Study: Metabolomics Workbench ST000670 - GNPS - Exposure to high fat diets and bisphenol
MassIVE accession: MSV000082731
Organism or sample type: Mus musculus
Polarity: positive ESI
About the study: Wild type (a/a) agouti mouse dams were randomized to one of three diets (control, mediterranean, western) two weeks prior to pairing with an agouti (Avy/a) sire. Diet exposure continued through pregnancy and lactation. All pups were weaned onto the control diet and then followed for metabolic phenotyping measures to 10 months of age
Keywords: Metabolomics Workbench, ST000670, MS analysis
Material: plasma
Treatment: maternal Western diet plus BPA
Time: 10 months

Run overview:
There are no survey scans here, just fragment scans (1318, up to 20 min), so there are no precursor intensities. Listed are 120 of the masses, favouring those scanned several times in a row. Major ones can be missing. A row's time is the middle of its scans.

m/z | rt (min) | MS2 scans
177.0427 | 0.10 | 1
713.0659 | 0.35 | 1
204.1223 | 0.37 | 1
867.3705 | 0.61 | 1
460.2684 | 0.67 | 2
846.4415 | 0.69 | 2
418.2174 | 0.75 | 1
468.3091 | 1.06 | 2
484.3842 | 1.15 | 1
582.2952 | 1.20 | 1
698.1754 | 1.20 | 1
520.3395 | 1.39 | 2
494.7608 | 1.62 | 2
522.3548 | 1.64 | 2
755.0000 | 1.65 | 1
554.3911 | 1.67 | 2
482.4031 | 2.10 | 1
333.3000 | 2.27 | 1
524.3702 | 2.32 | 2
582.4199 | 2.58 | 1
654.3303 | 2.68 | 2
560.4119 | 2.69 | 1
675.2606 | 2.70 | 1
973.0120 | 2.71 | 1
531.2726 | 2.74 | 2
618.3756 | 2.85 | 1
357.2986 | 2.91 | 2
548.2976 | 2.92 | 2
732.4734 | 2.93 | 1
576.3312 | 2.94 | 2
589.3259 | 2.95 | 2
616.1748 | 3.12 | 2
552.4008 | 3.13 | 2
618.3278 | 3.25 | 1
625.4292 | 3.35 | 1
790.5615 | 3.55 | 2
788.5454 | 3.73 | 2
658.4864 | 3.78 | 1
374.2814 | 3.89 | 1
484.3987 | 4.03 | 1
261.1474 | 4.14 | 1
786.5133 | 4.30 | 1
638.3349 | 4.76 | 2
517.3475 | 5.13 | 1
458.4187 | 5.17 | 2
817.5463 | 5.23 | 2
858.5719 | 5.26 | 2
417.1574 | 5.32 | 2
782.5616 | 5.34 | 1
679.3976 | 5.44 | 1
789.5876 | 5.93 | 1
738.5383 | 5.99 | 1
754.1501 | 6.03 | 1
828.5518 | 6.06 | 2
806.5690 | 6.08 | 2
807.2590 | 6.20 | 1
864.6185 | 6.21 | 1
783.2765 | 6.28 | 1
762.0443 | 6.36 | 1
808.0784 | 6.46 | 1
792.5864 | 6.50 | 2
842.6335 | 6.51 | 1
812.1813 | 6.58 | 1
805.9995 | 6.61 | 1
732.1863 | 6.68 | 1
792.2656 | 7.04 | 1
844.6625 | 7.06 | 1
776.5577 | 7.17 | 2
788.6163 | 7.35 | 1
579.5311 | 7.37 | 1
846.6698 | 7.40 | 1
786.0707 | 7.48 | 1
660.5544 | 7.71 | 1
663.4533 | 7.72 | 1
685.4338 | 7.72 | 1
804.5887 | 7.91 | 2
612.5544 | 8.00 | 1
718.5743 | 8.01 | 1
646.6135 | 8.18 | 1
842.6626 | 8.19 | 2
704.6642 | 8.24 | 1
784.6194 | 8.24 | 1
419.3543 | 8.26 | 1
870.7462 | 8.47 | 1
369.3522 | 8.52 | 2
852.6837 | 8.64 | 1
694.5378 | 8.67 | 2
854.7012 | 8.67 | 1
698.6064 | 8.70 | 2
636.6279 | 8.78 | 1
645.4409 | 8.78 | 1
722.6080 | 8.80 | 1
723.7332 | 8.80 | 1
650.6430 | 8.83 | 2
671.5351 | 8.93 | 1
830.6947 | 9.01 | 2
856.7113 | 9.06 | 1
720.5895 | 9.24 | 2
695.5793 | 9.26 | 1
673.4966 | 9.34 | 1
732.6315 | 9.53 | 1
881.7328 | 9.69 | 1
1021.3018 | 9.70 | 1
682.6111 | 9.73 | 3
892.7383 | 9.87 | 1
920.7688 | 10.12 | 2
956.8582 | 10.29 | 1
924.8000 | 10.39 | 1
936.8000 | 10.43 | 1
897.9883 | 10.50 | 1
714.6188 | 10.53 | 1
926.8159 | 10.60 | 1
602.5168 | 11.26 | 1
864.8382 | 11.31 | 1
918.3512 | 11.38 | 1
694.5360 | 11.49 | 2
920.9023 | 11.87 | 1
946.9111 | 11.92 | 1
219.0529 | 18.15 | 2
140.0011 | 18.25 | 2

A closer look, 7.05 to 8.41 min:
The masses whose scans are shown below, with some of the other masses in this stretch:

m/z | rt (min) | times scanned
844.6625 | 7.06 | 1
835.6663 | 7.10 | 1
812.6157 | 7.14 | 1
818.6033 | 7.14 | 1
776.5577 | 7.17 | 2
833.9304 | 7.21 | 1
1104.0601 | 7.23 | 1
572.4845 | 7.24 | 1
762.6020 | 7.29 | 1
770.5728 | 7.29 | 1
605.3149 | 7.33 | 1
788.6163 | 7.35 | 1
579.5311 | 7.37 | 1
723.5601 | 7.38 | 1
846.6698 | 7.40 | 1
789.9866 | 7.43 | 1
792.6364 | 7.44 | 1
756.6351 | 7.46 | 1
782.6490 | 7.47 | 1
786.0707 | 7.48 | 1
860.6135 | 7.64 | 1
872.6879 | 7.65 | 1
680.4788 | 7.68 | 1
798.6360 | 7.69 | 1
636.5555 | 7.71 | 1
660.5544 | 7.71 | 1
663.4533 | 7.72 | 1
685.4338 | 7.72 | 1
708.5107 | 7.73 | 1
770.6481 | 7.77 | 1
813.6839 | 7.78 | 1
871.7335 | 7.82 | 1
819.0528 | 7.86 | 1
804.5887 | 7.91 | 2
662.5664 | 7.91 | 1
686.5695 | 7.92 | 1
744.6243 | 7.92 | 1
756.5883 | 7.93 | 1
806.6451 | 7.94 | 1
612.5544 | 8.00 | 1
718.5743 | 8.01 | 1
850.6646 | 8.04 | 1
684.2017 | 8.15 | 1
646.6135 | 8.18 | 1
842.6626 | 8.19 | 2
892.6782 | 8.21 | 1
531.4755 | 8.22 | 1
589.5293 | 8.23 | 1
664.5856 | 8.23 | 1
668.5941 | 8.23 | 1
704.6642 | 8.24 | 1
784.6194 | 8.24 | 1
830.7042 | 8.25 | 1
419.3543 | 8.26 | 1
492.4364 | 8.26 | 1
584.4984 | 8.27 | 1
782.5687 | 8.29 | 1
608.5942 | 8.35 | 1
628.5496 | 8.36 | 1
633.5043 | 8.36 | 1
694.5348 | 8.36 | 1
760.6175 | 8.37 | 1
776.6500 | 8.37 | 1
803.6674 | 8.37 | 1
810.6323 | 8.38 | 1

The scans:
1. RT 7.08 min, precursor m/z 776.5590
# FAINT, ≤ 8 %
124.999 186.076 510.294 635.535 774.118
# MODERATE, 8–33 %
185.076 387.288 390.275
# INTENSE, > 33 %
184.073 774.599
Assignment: Composition C45H79NO7P+; not identified further. This scan alone may not settle the call.

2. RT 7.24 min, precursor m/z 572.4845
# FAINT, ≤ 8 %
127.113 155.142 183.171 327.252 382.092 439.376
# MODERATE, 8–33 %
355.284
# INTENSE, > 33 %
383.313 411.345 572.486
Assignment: triacylglycerol; TG 30:0; C33H62O6; [M+NH4]+.
Peaks: 155.142 C10H19O+; 355.284 C21H39O4+; 383.313 C23H43O4+; 411.345 C25H47O4+; 572.486 C33H66NO6+ (precursor)

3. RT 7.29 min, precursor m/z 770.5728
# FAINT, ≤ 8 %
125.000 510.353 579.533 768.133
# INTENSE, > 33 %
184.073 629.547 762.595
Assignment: Composition C43H81NO8P+; not identified further. Likely class: Glycerophospholipids.
Peaks: 184.073 C5H15NO4P+; 629.547 C41H73O4+

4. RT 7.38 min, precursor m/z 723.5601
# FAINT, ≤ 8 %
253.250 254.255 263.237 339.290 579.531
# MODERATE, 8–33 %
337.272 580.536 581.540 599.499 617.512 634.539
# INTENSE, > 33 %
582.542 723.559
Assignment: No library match. Tentative formulas, best first: C38H80N2O8P+, score 0.09. Mass differences fit C2H8NO4P to 582.542.

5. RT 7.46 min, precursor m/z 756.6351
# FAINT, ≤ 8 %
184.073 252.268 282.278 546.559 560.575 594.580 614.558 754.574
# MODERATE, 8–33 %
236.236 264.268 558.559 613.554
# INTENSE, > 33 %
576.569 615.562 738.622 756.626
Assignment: Ion C44H86NO8+, likely [M+H]+ of C44H85NO8; structure open.
Peaks: 236.236 C16H30N+; 264.268 C18H34N+; 558.559 C38H72NO+; 576.569 C38H74NO2+; 594.580 C38H76NO3+; 613.554 C41H73O3+; 738.622 C44H84NO7+ loss of H2O; 756.626 C44H86NO8+ (precursor)

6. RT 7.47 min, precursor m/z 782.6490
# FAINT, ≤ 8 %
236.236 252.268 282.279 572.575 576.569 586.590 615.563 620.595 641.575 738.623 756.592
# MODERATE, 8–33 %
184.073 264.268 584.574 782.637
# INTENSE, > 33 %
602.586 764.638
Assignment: Ion C46H88NO8+, likely [M+H]+ of C46H87NO8; structure open. Likely class: Sphingolipids.
Peaks: 264.268 C18H34N+; 584.574 C40H74NO+; 602.586 C40H76NO2+; 620.595 C40H78NO3+; 764.638 C46H86NO7+ loss of H2O

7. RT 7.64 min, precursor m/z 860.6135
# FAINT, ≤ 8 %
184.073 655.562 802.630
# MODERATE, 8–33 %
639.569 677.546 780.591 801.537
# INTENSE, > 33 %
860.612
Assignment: Probably PC 42:7, C50H86NO8P, as [M+H]+.
Peaks: 184.073 C5H15NO4P+; 639.569 C43H75O3+; 655.562 C43H75O4+; 780.591 C45H83NO7P+ loss of C5H4O; 860.612 C50H87NO8P+ (precursor)

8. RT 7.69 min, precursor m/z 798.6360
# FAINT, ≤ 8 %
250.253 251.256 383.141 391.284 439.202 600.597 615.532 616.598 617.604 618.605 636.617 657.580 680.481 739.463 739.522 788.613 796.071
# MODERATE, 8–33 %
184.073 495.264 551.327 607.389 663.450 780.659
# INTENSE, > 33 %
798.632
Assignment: Lipid: PC O-38:3 (C46H88NO7P, [M+H]+). Sum composition; the individual chains are not resolved.
Peaks: 184.073 C5H15NO4P+; 391.284 C24H39O4+; 617.604 C45H77+; 657.580 C43H77O4+; 798.632 C46H89NO7P+ (precursor)

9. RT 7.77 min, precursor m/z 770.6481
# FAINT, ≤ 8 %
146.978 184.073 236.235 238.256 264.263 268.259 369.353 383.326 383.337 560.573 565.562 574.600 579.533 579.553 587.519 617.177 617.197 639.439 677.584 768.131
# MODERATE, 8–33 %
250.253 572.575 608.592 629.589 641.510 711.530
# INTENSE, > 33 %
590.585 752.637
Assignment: Ion C45H88NO8+, likely [M+H]+ of C45H87NO8; structure open.
Peaks: 250.253 C17H32N+; 572.575 C39H74NO+; 590.585 C39H76NO2+; 629.589 C42H77O3+; 752.637 C45H86NO7+ loss of H2O

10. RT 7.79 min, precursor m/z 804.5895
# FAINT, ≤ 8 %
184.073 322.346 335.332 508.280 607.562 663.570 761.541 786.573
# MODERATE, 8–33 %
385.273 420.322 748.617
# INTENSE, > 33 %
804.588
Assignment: Composition C47H83NO7P+; not identified further. Likely class: Glycerophospholipids.
Peaks: 184.073 C5H15NO4P+; 335.332 C23H43O+; 420.322 C22H47NO4P+; 508.280 C27H43NO6P+; 663.570 C45H75O3+; 804.588 C47H83NO7P+ (precursor)

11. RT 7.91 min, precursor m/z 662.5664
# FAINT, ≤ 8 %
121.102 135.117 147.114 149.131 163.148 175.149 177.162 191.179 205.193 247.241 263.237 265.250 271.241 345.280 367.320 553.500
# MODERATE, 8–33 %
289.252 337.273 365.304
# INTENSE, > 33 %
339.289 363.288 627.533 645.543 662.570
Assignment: Ion C41H76NO5+, likely [M+NH4]+ of C41H72O5; structure open.
Peaks: 271.241 C20H31+; 289.252 C20H33O+; 337.273 C21H37O3+; 339.289 C21H39O3+; 363.288 C23H39O3+; 365.304 C23H41O3+; 627.533 C41H71O4+ loss of H2O + NH3; 645.543 C41H73O5+ loss of NH3; 662.570 C41H76NO5+ (precursor)

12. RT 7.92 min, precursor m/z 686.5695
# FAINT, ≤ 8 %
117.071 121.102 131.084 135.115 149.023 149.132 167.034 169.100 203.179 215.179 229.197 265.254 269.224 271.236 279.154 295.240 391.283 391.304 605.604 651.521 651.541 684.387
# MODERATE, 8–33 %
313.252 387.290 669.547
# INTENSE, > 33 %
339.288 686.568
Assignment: Composition C43H76NO5+; not identified further. Likely class: Glycerolipids.
Peaks: 149.023 C8H5O3+; 313.252 C22H33O+; 339.288 C21H39O3+; 387.290 C25H39O3+; 391.283 C24H39O4+; 669.547 C43H73O5+ loss of NH3; 686.568 C43H76NO5+ (precursor)

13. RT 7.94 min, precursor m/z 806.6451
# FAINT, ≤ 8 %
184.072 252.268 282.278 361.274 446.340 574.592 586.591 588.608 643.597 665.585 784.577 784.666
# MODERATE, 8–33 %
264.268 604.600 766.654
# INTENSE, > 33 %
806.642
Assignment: Probably HexCer 40:1;O2, C46H89NO8, as [M+Na]+.
Peaks: 252.268 C17H34N+; 264.268 C18H34N+; 282.278 C18H36NO+; 361.274 C23H37O3+; 643.597 C41H80NaO3+; 806.642 C46H89NNaO8+ (precursor)

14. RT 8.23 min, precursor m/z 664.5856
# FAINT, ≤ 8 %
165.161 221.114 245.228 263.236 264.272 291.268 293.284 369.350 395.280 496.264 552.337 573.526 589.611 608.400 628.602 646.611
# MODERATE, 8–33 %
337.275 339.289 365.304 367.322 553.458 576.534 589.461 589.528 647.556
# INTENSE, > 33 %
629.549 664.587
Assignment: Composition C41H78NO5+; not identified further.
Peaks: 337.275 C21H37O3+; 339.289 C21H39O3+; 365.304 C23H41O3+; 367.322 C23H43O3+; 576.534 C37H70NO3+ loss of C4H8O2; 629.549 C41H73O4+ loss of H2O + NH3; 664.587 C41H78NO5+ (precursor)

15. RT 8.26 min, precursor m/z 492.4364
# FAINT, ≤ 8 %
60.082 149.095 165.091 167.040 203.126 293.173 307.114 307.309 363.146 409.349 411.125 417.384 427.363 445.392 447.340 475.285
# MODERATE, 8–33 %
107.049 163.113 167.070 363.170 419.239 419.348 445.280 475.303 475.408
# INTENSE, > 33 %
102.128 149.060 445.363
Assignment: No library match. Tentative formulas, best first: C26H58N3O5+, score 0.14. Low-mass fragments fit 107.049 C7H7O+, 102.128 C6H16N+.

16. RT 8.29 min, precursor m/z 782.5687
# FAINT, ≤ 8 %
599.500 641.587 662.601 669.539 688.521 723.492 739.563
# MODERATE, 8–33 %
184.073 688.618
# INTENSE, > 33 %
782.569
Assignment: Ion formula probably C44H81NO8P+.

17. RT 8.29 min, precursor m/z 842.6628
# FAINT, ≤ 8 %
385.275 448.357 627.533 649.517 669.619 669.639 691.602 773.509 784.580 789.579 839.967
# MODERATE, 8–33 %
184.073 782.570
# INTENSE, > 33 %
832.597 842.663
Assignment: Ion formula probably C48H93NO8P+.

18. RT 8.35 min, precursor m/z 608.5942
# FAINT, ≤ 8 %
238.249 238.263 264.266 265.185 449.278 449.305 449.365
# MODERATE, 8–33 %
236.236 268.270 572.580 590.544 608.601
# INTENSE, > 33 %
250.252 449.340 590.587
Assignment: A weak lead: Cer 39:1;O2, C39H77NO3, [M+H]+. This scan alone may not settle the call.
Peaks: 236.236 C16H30N+; 250.252 C17H32N+; 572.580 C39H74NO+ loss of 2 H2O; 590.587 C39H76NO2+ loss of H2O; 608.601 C39H78NO3+ (precursor)

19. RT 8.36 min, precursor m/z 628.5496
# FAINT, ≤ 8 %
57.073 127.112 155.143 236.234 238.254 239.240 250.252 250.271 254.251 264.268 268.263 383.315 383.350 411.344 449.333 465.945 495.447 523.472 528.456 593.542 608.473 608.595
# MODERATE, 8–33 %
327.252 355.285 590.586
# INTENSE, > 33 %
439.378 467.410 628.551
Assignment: triacylglycerol; TG 34:0; C37H70O6; [M+NH4]+.
Peaks: 250.252 C17H32N+; 327.252 C19H35O4+; 355.285 C21H39O4+; 383.315 C23H43O4+; 411.344 C25H47O4+; 439.378 C27H51O4+; 467.410 C29H55O4+; 523.472 C33H63O4+; 628.551 C37H74NO6+ (precursor)

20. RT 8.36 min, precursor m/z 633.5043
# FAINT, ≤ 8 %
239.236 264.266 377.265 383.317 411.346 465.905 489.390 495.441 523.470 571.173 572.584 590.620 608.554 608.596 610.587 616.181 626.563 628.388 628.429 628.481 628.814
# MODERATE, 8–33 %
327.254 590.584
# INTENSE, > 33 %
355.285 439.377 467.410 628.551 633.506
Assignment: Appears at about the same time as scan 19, and the two masses fit one molecule, C37H70O6, as [M+NH4]+ there and [M+Na]+ here. That would make the ion C37H70NaO6+.
Peaks: 327.254 C19H35O4+; 355.285 C21H39O4+; 383.317 C23H43O4+; 467.410 C29H55O4+; 489.390 C29H54NaO4+; 633.506 C37H70NaO6+ (precursor)

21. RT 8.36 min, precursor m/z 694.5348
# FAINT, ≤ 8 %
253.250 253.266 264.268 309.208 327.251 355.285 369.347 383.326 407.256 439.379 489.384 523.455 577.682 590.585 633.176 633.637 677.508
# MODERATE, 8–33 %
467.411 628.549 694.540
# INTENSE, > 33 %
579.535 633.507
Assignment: Composition C37H77NO8P+; not identified further.

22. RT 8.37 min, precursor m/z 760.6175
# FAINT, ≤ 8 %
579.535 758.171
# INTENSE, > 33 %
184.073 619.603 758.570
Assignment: Ion formula probably C43H87NO7P+. This scan alone may not settle the call.
Peaks: 184.073 C5H15NO4P+; 619.603 C41H79O3+

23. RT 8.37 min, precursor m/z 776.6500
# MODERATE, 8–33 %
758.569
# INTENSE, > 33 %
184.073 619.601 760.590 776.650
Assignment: Ion formula probably C44H91NO7P+.

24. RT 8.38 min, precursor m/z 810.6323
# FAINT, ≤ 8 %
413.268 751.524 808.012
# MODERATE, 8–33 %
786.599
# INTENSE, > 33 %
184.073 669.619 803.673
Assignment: Ion formula probably C47H89NO7P+. This scan alone may not settle the call.
Peaks: 184.073 C5H15NO4P+; 669.619 C45H81O3+

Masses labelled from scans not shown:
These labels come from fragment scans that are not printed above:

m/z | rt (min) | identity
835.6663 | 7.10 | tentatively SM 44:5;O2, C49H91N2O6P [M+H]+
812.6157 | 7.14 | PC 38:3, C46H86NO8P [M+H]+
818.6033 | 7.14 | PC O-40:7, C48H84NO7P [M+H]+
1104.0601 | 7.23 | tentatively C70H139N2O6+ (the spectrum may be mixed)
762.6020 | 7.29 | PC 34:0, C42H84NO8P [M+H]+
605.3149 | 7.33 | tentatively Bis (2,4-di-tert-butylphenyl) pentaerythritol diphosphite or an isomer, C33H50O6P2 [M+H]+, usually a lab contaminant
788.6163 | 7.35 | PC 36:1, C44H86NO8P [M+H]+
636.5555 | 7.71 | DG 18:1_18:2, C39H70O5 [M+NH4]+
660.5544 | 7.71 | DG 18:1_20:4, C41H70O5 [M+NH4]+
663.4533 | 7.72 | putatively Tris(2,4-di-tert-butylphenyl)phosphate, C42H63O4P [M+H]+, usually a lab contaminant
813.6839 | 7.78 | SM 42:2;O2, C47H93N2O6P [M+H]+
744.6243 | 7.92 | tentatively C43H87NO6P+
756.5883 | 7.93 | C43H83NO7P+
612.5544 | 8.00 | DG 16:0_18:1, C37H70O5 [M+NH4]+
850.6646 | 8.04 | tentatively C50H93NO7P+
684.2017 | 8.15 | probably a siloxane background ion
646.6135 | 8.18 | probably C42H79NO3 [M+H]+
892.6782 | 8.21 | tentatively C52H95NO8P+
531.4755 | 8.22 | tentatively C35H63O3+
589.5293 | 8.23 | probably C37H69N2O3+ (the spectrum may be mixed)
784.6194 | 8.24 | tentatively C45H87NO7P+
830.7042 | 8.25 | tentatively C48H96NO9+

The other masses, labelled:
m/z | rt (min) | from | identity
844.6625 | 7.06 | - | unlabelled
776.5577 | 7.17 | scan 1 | probably C45H79NO7P+
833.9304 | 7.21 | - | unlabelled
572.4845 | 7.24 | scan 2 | TG 30:0, C33H62O6 [M+NH4]+
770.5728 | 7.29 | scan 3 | C43H81NO8P+
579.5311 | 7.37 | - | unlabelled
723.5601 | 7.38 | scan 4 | unlabelled
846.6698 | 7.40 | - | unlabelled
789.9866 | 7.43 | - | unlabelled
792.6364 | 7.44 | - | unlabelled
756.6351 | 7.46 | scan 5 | probably C44H85NO8 [M+H]+
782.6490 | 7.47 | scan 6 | probably C46H87NO8 [M+H]+
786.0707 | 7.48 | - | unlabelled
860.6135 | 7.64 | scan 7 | likely PC 42:7, C50H86NO8P [M+H]+
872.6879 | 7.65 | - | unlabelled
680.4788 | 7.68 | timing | probably [M+NH4]+ of the molecule that gives 663.4533 (putatively Tris(2,4-di-tert-butylphenyl)phosphate), usually a lab contaminant
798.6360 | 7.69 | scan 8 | PC O-38:3, C46H88NO7P [M+H]+
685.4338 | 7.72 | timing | probably [M+Na]+ of the molecule that gives 663.4533 (putatively Tris(2,4-di-tert-butylphenyl)phosphate), usually a lab contaminant
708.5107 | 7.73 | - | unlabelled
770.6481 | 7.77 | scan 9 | probably C45H87NO8 [M+H]+
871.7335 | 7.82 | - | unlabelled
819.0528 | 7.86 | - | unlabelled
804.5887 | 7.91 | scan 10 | C47H83NO7P+
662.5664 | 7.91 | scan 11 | probably C41H72O5 [M+NH4]+
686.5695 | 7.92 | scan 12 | C43H76NO5+
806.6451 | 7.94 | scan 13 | likely HexCer 40:1;O2, C46H89NO8 [M+Na]+
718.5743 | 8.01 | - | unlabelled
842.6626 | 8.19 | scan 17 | tentatively C48H93NO8P+
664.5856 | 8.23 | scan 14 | C41H78NO5+
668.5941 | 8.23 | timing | probably [M+Na]+ of the molecule that gives 646.6135 (C42H79NO3)
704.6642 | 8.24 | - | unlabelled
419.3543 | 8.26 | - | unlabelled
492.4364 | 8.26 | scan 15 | unlabelled
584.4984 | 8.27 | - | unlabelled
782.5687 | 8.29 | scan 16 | tentatively C44H81NO8P+
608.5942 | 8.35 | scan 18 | tentatively Cer 39:1;O2, C39H77NO3 [M+H]+
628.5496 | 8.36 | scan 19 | TG 34:0, C37H70O6 [M+NH4]+
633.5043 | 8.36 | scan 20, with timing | probably [M+Na]+ of the molecule that gives 628.5496 (TG 34:0)
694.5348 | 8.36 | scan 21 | probably C37H77NO8P+
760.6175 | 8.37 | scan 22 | tentatively C43H87NO7P+
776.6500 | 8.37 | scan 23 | tentatively C44H91NO7P+
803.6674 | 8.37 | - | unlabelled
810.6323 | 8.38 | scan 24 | tentatively C47H89NO7P+

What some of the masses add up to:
- At 7.72 min, 3 masses probably come from one molecule, putatively Tris(2,4-di-tert-butylphenyl)phosphate (C42H63O4P), usually a lab contaminant: 663.4533 [M+H]+, 685.4338 [M+Na]+ and 680.4788 [M+NH4]+.
- At 8.18 min, 2 masses probably come from one molecule, C42H79NO3: 646.6135 [M+H]+ and 668.5941 [M+Na]+.
- At 8.36 min, 2 masses probably come from one molecule, TG 34:0 (C37H70O6): 628.5496 [M+NH4]+ and 633.5043 [M+Na]+.